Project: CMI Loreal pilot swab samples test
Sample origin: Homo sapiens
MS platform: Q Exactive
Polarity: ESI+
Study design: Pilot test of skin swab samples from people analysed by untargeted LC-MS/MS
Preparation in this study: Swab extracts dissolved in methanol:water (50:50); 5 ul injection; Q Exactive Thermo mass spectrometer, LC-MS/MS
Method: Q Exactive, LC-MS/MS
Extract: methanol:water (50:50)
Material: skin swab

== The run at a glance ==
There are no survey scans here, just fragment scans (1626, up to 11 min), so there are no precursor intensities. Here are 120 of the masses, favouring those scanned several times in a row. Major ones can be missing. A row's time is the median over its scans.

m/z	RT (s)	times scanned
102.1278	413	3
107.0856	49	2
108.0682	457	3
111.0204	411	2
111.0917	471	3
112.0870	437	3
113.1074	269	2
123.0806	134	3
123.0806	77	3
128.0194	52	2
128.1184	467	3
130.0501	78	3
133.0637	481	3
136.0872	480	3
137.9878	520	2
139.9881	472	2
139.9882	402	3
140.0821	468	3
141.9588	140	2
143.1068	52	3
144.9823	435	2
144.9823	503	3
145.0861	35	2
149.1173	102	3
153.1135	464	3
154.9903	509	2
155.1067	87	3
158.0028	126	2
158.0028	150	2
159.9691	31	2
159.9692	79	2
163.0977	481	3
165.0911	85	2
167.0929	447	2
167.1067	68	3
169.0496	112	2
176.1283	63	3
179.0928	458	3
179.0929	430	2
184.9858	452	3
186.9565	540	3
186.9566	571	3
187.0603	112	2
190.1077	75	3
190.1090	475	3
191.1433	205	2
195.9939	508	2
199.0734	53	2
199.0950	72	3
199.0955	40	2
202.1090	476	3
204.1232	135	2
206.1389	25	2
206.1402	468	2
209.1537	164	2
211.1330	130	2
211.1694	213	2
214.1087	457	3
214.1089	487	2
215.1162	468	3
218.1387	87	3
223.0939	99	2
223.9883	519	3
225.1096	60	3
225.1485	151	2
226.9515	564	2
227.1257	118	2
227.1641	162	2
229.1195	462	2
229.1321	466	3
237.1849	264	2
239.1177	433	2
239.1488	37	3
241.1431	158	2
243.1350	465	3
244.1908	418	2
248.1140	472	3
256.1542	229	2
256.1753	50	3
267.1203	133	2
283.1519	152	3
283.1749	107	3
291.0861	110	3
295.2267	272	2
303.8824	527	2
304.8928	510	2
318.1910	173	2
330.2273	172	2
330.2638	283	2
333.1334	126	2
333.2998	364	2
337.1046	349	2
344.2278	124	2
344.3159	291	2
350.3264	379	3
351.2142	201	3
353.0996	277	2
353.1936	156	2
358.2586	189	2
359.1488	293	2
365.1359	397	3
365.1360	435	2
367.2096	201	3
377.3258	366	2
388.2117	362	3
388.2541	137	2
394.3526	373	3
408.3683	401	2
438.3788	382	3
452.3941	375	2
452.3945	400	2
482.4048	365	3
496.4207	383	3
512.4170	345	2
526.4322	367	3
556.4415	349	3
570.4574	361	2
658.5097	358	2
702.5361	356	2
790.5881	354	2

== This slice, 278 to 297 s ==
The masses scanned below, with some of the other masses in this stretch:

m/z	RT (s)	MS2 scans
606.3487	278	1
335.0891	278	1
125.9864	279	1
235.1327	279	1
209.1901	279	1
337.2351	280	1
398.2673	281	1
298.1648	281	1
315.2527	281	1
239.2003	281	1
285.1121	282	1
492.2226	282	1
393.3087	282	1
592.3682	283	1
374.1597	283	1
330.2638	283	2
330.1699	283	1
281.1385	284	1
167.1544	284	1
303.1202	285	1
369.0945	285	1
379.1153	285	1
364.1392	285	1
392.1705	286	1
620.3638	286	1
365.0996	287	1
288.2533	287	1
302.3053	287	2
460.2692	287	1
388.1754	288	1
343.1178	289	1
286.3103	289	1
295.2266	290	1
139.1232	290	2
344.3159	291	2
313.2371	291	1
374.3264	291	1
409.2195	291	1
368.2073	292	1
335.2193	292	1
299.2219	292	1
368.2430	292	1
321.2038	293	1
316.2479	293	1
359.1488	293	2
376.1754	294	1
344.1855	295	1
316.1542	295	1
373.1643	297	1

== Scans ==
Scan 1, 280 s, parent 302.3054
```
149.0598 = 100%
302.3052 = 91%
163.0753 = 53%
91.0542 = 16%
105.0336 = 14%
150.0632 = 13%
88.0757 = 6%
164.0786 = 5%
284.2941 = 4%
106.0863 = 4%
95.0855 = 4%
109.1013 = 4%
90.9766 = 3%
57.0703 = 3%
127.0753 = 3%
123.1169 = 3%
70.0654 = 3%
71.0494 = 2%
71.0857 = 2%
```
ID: Likely formula C18H36O2 ([M+NH4]+, ion C18H40NO2+).

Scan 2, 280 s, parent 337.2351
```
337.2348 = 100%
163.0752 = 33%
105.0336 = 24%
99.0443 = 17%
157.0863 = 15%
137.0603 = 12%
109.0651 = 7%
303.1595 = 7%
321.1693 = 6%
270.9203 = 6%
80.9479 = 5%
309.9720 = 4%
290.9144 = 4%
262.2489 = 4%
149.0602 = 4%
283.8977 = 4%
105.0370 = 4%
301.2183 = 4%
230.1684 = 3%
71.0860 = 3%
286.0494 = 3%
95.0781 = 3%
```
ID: The ion is C18H34NaO4+. Another ion of the same compound would help confirm this.

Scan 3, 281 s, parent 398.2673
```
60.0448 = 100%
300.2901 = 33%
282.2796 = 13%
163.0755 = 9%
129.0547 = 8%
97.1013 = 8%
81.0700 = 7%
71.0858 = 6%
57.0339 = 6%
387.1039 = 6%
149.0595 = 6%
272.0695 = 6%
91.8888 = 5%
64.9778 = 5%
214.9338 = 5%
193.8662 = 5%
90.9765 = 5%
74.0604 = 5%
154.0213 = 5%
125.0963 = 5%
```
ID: Tentatively the lipid SPBP 18:0;O3 (C18H40NO6P, [M+H]+).
Assigned peaks:
- 300.2901: C18H38NO2+ (loss of H3PO4)
- 163.0755: C10H11O2+
- 149.0595: C9H9O2+
- 129.0547: C6H9O3+
- 125.0963: C8H13O+
- 97.1013: C7H13+
- 81.0700: C6H9+
- 74.0604: C3H8NO+
- 71.0858: C5H11+
- 60.0448: C2H6NO+
- 57.0339: C3H5O+

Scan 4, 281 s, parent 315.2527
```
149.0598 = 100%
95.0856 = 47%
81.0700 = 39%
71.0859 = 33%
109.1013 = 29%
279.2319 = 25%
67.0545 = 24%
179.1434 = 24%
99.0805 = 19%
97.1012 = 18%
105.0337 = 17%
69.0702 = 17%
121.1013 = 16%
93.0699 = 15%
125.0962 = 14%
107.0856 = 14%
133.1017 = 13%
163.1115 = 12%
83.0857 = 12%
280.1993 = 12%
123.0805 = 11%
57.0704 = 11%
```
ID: Likely formula C18H34O4 ([M+H]+, ion C18H35O4+). Class: Fatty Acyls.
Assigned peaks:
- 279.2319: C18H31O2+ (loss of 2 H2O)
- 163.1115: C11H15O+
- 133.1017: C10H13+
- 125.0962: C8H13O+
- 123.0805: C8H11O+
- 121.1013: C9H13+
- 109.1013: C8H13+
- 107.0856: C8H11+
- 105.0337: C7H5O+
- 99.0805: C6H11O+
- 97.1012: C7H13+
- 95.0856: C7H11+
- 93.0699: C7H9+
- 83.0857: C6H11+
- 81.0700: C6H9+
- 71.0859: C5H11+
- 69.0702: C5H9+
- 67.0545: C5H7+
- 57.0704: C4H9+

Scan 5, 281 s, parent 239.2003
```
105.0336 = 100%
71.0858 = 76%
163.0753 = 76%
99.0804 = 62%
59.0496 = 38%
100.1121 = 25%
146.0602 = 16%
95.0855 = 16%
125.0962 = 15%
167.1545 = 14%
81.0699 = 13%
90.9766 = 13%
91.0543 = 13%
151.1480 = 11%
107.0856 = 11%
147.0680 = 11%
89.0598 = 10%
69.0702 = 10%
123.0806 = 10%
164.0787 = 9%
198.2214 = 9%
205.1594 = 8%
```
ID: Likely formula C15H26O2 ([M+H]+, ion C15H27O2+).
Assigned peaks:
- 205.1594: C14H21O+
- 151.1480: C11H19+ (loss of C4H8O2)
- 125.0962: C8H13O+
- 123.0806: C8H11O+
- 107.0856: C8H11+
- 99.0804: C6H11O+
- 95.0855: C7H11+
- 91.0543: C7H7+
- 81.0699: C6H9+
- 71.0858: C5H11+
- 69.0702: C5H9+
- 59.0496: C3H7O+

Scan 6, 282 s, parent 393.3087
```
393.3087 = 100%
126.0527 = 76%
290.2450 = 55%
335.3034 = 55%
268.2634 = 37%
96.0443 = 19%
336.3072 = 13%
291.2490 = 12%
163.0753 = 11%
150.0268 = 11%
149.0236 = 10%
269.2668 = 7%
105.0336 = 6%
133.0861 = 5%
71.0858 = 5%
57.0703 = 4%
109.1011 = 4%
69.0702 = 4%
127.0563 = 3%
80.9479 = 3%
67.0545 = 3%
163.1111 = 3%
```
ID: Tentatively Myristamidopropyl betaine, CCCCCCCCCCCCCC(=O)NCCC[N+](C)(C)CC(=O)[O-] or a related isomer (C21H42N2O3, [M+Na]+). Class: Carboxylic acids and derivatives.
Assigned peaks:
- 393.3087: C21H42N2NaO3+ precursor
- 335.3034: C19H40N2NaO+ (loss of C2H2O2)
- 290.2450: C17H33NNaO+
- 268.2634: C17H34NO+
- 163.0753: C10H11O2+
- 126.0527: C4H9NNaO2+
- 109.1011: C8H13+
- 105.0336: C7H5O+
- 96.0443: C5H6NO+
- 71.0858: C5H11+
- 69.0702: C5H9+
- 67.0545: C5H7+
- 57.0703: C4H9+

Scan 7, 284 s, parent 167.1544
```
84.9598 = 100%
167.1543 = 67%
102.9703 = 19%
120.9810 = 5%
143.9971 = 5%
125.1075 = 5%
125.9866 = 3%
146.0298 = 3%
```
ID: Tentative composition C10H19N2+. The call may need more than this one scan. Much of the strong signal is not assigned to this ion.

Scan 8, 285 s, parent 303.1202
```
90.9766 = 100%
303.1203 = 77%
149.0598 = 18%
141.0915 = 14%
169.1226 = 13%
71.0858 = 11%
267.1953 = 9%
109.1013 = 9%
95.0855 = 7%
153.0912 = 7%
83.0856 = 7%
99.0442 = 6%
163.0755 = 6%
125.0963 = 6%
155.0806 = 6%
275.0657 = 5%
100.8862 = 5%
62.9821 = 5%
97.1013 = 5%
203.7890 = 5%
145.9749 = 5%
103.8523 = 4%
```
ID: Tentative composition C15H20NaO5+. Another ion of the same compound would help confirm this.

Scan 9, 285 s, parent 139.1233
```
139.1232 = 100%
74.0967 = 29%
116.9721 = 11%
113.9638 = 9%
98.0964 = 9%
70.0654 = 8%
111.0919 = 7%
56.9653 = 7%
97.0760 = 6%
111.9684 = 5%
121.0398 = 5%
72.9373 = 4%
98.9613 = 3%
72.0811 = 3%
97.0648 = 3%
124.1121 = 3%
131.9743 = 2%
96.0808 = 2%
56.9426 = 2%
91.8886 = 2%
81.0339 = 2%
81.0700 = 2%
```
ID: Tentative composition C8H15N2+. The call may need more than this one scan.
Assigned peaks:
- 139.1232: C8H15N2+ precursor
- 111.0919: C6H11N2+ (loss of C2H4)
- 98.0964: C6H12N+ (loss of C2H3N)
- 97.0760: C5H9N2+ (loss of C3H6)
- 96.0808: C6H10N+ (loss of C2H5N)
- 81.0700: C6H9+ (loss of C2H6N2)
- 74.0967: C4H12N+ (loss of C4H3N)
- 72.0811: C4H10N+ (loss of C4H5N)
- 70.0654: C4H8N+ (loss of C4H7N)

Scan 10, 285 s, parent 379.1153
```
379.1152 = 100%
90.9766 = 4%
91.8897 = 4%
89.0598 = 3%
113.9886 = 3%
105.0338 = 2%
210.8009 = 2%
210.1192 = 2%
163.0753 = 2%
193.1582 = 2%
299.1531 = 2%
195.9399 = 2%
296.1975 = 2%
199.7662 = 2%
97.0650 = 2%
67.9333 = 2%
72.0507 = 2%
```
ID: Tentative composition C20H20NaO6+. This scan alone may not settle the call.

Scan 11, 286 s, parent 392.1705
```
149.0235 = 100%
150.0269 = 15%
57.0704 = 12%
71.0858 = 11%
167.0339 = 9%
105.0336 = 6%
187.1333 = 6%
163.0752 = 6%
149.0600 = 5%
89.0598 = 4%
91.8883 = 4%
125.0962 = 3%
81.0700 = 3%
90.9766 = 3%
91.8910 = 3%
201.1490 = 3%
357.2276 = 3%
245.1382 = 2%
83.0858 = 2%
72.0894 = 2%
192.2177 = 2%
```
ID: Likely formula C20H22O7 ([M+NH4]+, ion C20H26NO7+).
Assigned peaks:
- 187.1333: C10H19O3+
- 167.0339: C8H7O4+
- 163.0752: C10H11O2+
- 149.0600: C9H9O2+
- 149.0235: C8H5O3+
- 105.0336: C7H5O+
- 89.0598: C4H9O2+
- 71.0858: C5H11+
- 57.0704: C4H9+

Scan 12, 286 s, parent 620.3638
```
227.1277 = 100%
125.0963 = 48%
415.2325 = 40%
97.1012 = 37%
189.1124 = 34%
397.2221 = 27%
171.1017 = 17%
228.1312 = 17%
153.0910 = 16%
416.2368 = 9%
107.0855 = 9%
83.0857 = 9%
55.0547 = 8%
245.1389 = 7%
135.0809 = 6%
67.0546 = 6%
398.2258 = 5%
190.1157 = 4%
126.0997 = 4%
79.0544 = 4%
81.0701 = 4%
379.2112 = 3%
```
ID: Tentative composition C30H54NO12+.
Assigned peaks:
- 415.2325: C21H35O8+
- 397.2221: C21H33O7+
- 245.1389: C12H21O5+
- 227.1277: C12H19O4+
- 189.1124: C9H17O4+
- 171.1017: C9H15O3+
- 153.0910: C9H13O2+
- 135.0809: C9H11O+
- 125.0963: C8H13O+
- 107.0855: C8H11+
- 97.1012: C7H13+
- 83.0857: C6H11+
- 79.0544: C6H7+
- 67.0546: C5H7+
- 55.0547: C4H7+

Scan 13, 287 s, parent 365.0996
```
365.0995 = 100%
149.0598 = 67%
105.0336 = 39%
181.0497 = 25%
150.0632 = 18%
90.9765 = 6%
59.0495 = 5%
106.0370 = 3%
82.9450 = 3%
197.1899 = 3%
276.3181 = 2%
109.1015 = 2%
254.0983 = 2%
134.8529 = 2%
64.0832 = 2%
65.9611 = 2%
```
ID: Tentative composition C19H18NaO6+.
Chance of each structure for C19H18O6 [M+Na]+:
- 2-[2-(2-oxo-2-phenylacetyl)oxyethoxy]ethyl benzoate, O=C(OCCOCCOC(=O)c1ccccc1)C(=O)c1ccccc1, p=17%
- something else, p=83%
Assigned peaks:
- 365.0995: C19H18NaO6+ precursor
- 181.0497: C9H9O4+
- 149.0598: C9H9O2+
- 105.0336: C7H5O+
- 59.0495: C3H7O+

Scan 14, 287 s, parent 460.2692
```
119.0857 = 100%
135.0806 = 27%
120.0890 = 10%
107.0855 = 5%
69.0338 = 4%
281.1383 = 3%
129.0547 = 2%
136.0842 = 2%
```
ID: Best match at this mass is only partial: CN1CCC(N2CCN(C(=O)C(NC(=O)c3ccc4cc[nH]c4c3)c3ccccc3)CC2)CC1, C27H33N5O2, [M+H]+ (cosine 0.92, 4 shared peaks). Tentative formulas, best first: C26H38NO6+ 0.85. Assuming C26H38NO6+: assigned ions: 135.0806 C9H11O+, 119.0857 C9H11+, 107.0855 C8H11+.

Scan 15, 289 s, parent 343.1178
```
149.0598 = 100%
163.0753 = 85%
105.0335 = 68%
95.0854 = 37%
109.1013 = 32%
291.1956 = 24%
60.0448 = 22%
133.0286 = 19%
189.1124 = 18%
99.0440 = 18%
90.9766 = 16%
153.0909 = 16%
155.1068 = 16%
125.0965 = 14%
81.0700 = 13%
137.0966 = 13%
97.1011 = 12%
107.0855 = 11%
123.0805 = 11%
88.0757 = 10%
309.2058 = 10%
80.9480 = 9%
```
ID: Likely formula C19H18O6 ([M+H]+, ion C19H19O6+).
Chance of each structure for C19H18O6 [M+H]+:
- 2-[2-(2-oxo-2-phenylacetyl)oxyethoxy]ethyl benzoate, O=C(OCCOCCOC(=O)c1ccccc1)C(=O)c1ccccc1, p=24%
- [3-(2-benzoyloxyethoxy)-3-oxopropyl] benzoate, O=C(CCOC(=O)c1ccccc1)OCCOC(=O)c1ccccc1, p=4%
- something else, p=72%
Assigned peaks:
- 163.0753: C10H11O2+
- 153.0909: C9H13O2+
- 149.0598: C9H9O2+
- 137.0966: C9H13O+
- 133.0286: C8H5O2+
- 125.0965: C8H13O+
- 123.0805: C8H11O+
- 109.1013: C8H13+
- 107.0855: C8H11+
- 105.0335: C7H5O+
- 99.0440: C5H7O2+
- 97.1011: C7H13+
- 95.0854: C7H11+
- 81.0700: C6H9+

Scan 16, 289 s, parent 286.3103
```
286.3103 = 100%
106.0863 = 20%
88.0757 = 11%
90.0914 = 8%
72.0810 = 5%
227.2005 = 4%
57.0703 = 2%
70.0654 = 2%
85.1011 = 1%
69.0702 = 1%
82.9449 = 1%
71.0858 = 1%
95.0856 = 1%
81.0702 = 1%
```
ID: Tentative composition C18H40NO+. The call may need more than this one scan.

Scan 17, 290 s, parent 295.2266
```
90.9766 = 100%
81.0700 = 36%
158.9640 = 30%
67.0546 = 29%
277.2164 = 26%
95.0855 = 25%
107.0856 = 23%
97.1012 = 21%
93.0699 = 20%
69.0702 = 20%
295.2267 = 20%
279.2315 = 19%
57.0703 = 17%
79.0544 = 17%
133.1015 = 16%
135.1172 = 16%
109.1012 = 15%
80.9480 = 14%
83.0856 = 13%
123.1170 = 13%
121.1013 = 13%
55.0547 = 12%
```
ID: Likely formula C18H30O3 ([M+H]+, ion C18H31O3+).
Assigned peaks:
- 295.2267: C18H31O3+ precursor
- 277.2164: C18H29O2+ (loss of H2O)
- 135.1172: C10H15+
- 133.1015: C10H13+
- 123.1170: C9H15+
- 121.1013: C9H13+
- 109.1012: C8H13+
- 107.0856: C8H11+
- 97.1012: C7H13+
- 95.0855: C7H11+
- 93.0699: C7H9+
- 83.0856: C6H11+
- 81.0700: C6H9+
- 79.0544: C6H7+
- 69.0702: C5H9+
- 67.0546: C5H7+
- 57.0703: C4H9+
- 55.0547: C4H7+

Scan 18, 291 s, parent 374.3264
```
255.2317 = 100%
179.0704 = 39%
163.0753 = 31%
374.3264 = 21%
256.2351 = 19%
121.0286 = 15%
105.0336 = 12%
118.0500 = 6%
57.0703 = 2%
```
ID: Tentatively bis(2-hydroxyethyl)-methyl-(2-tetradecanoyloxyethyl)azanium, CCCCCCCCCCCCCC(=O)OCC[N+](C)(CCO)CCO or a related isomer (C21H44NO4, [M]+).
Assigned peaks:
- 374.3264: C21H44NO4+ precursor
- 255.2317: C16H31O2+
- 118.0500: C4H8NO3+
- 105.0336: C7H5O+

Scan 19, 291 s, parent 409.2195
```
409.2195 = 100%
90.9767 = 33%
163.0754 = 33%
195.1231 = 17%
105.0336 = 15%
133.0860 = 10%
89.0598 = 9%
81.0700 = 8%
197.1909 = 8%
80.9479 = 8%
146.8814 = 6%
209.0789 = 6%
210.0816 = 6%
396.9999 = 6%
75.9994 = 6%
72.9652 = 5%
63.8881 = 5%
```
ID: Small ions: 133.0860 C6H13O3+, 89.0598 C4H9O2+, 81.0700 C6H9+.

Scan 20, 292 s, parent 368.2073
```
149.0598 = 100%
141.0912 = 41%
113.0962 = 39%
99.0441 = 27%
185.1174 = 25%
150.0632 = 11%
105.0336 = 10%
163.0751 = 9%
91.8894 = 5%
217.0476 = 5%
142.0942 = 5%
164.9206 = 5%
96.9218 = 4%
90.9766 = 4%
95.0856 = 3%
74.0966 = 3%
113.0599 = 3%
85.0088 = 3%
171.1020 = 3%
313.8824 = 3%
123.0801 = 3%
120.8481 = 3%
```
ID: Tentative formulas, best first: C19H30NO6+ 0.33. Small ions: 141.0912 C8H13O2+, 113.0962 C7H13O+, 99.0441 C5H7O2+.

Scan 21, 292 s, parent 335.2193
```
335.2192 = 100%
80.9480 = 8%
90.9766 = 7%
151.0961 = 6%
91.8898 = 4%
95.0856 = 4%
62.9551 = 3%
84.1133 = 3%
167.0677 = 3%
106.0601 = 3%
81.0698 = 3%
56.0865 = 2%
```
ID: Tentative composition C18H32NaO4+. This scan alone may not settle the call.

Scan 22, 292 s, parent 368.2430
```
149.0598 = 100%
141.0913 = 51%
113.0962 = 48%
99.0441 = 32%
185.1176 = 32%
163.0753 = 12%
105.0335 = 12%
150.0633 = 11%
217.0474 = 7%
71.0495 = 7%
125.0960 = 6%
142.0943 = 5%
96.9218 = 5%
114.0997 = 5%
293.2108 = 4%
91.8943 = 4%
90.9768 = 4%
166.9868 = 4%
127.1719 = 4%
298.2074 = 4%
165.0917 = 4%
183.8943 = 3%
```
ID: Tentative composition C20H34NO5+.
Assigned peaks:
- 293.2108: C18H29O3+ (loss of C2H5NO2)
- 185.1176: C10H17O3+
- 163.0753: C10H11O2+
- 149.0598: C9H9O2+
- 141.0913: C8H13O2+
- 125.0960: C8H13O+
- 113.0962: C7H13O+
- 105.0335: C7H5O+
- 99.0441: C5H7O2+
- 71.0495: C4H7O+

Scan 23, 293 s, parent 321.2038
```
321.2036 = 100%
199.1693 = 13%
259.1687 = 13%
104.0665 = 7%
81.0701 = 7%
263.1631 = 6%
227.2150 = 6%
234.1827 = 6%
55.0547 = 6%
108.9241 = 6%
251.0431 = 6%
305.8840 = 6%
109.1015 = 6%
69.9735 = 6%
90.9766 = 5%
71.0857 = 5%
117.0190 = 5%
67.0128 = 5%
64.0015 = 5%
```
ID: The ion is C17H30NaO4+. Another ion of the same compound would help confirm this.

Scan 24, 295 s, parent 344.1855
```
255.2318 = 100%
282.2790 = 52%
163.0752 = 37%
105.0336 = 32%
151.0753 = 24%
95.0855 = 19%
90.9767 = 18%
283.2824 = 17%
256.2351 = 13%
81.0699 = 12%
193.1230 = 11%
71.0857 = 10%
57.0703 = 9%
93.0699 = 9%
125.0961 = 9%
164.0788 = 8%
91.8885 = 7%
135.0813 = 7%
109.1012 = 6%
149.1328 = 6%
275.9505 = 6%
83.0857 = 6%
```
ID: Tentative composition C20H26NO4+. This scan alone may not settle the call. Much of the strong signal is not assigned to this ion.

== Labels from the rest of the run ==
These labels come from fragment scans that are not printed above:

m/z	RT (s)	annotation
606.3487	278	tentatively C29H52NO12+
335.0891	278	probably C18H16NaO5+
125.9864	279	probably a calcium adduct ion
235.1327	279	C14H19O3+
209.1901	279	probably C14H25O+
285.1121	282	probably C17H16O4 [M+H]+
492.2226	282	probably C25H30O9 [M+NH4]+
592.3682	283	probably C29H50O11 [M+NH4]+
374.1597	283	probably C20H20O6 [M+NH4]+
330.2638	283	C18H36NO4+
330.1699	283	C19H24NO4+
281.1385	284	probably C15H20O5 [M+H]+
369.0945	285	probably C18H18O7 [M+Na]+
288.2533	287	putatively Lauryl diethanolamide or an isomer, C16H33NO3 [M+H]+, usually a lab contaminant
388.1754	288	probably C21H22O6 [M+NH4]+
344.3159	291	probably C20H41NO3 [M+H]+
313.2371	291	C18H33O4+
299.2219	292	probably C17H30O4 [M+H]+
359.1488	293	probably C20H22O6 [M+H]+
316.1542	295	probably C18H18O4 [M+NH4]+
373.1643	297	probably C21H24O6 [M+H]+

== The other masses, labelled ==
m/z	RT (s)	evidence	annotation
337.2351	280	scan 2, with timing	probably [M+Na]+ of the molecule that gives 315.2527 (C18H34O4)
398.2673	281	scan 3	tentatively SPBP 18:0;O3, C18H40NO6P [M+H]+
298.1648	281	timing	probably [M+NH4]+ of the molecule that gives 281.1385 (C15H20O5)
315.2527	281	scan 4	probably C18H34O4 [M+H]+
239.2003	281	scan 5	probably C15H26O2 [M+H]+
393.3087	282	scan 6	tentatively Myristamidopropyl betaine or an isomer, C21H42N2O3 [M+Na]+, usually a lab contaminant
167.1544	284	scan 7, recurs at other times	tentatively C10H19N2+ (the spectrum may be mixed) (perhaps background, or a peak's tail)
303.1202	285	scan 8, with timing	probably [M+Na]+ of the molecule that gives 281.1385 (C15H20O5)
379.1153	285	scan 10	tentatively C20H20NaO6+
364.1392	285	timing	probably [M+NH4]+ of the molecule that gives 369.0945 (C18H18O7)
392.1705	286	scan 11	probably C20H22O7 [M+NH4]+
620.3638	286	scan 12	tentatively C30H54NO12+
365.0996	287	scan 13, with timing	probably [M+Na]+ of the molecule that gives 343.1178 (C19H18O6)
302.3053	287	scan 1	probably C18H36O2 [M+NH4]+
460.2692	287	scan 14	unassigned
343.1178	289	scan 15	probably C19H18O6 [M+H]+
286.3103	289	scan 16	tentatively C18H40NO+
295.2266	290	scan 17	probably C18H30O3 [M+H]+
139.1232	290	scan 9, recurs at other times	tentatively C8H15N2+ (perhaps background, or a peak's tail)
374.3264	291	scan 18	tentatively bis(2-hydroxyethyl)-methyl-(2-tetradecanoyloxyethyl)azanium or an isomer, C21H44NO4 [M]+, usually a lab contaminant
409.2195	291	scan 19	unassigned
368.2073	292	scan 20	unassigned
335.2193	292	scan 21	tentatively C18H32NaO4+
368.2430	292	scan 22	tentatively C20H34NO5+
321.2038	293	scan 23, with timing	probably [M+Na]+ of the molecule that gives 299.2219 (C17H30O4)
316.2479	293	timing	probably [M+NH4]+ of the molecule that gives 299.2219 (C17H30O4)
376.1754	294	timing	probably [M+NH4]+ of the molecule that gives 359.1488 (C20H22O6)
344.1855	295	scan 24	tentatively C20H26NO4+ (the spectrum may be mixed)

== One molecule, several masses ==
- At 281 s, 2 masses probably come from one molecule, C18H34O4: 315.2527 [M+H]+ and 337.2351 [M+Na]+.
- At 284 s, 3 masses probably come from one molecule, C15H20O5: 281.1385 [M+H]+, 303.1202 [M+Na]+ and 298.1648 [M+NH4]+.
- At 285 s, 2 masses probably come from one molecule, C18H18O7: 369.0945 [M+Na]+ and 364.1392 [M+NH4]+.
- At 289 s, 2 masses probably come from one molecule, C19H18O6: 343.1178 [M+H]+ and 365.0996 [M+Na]+.
- At 292 s, 3 masses probably come from one molecule, C17H30O4: 299.2219 [M+H]+, 321.2038 [M+Na]+ and 316.2479 [M+NH4]+.
- At 293 s, 2 masses probably come from one molecule, C20H22O6: 359.1488 [M+H]+ and 376.1754 [M+NH4]+.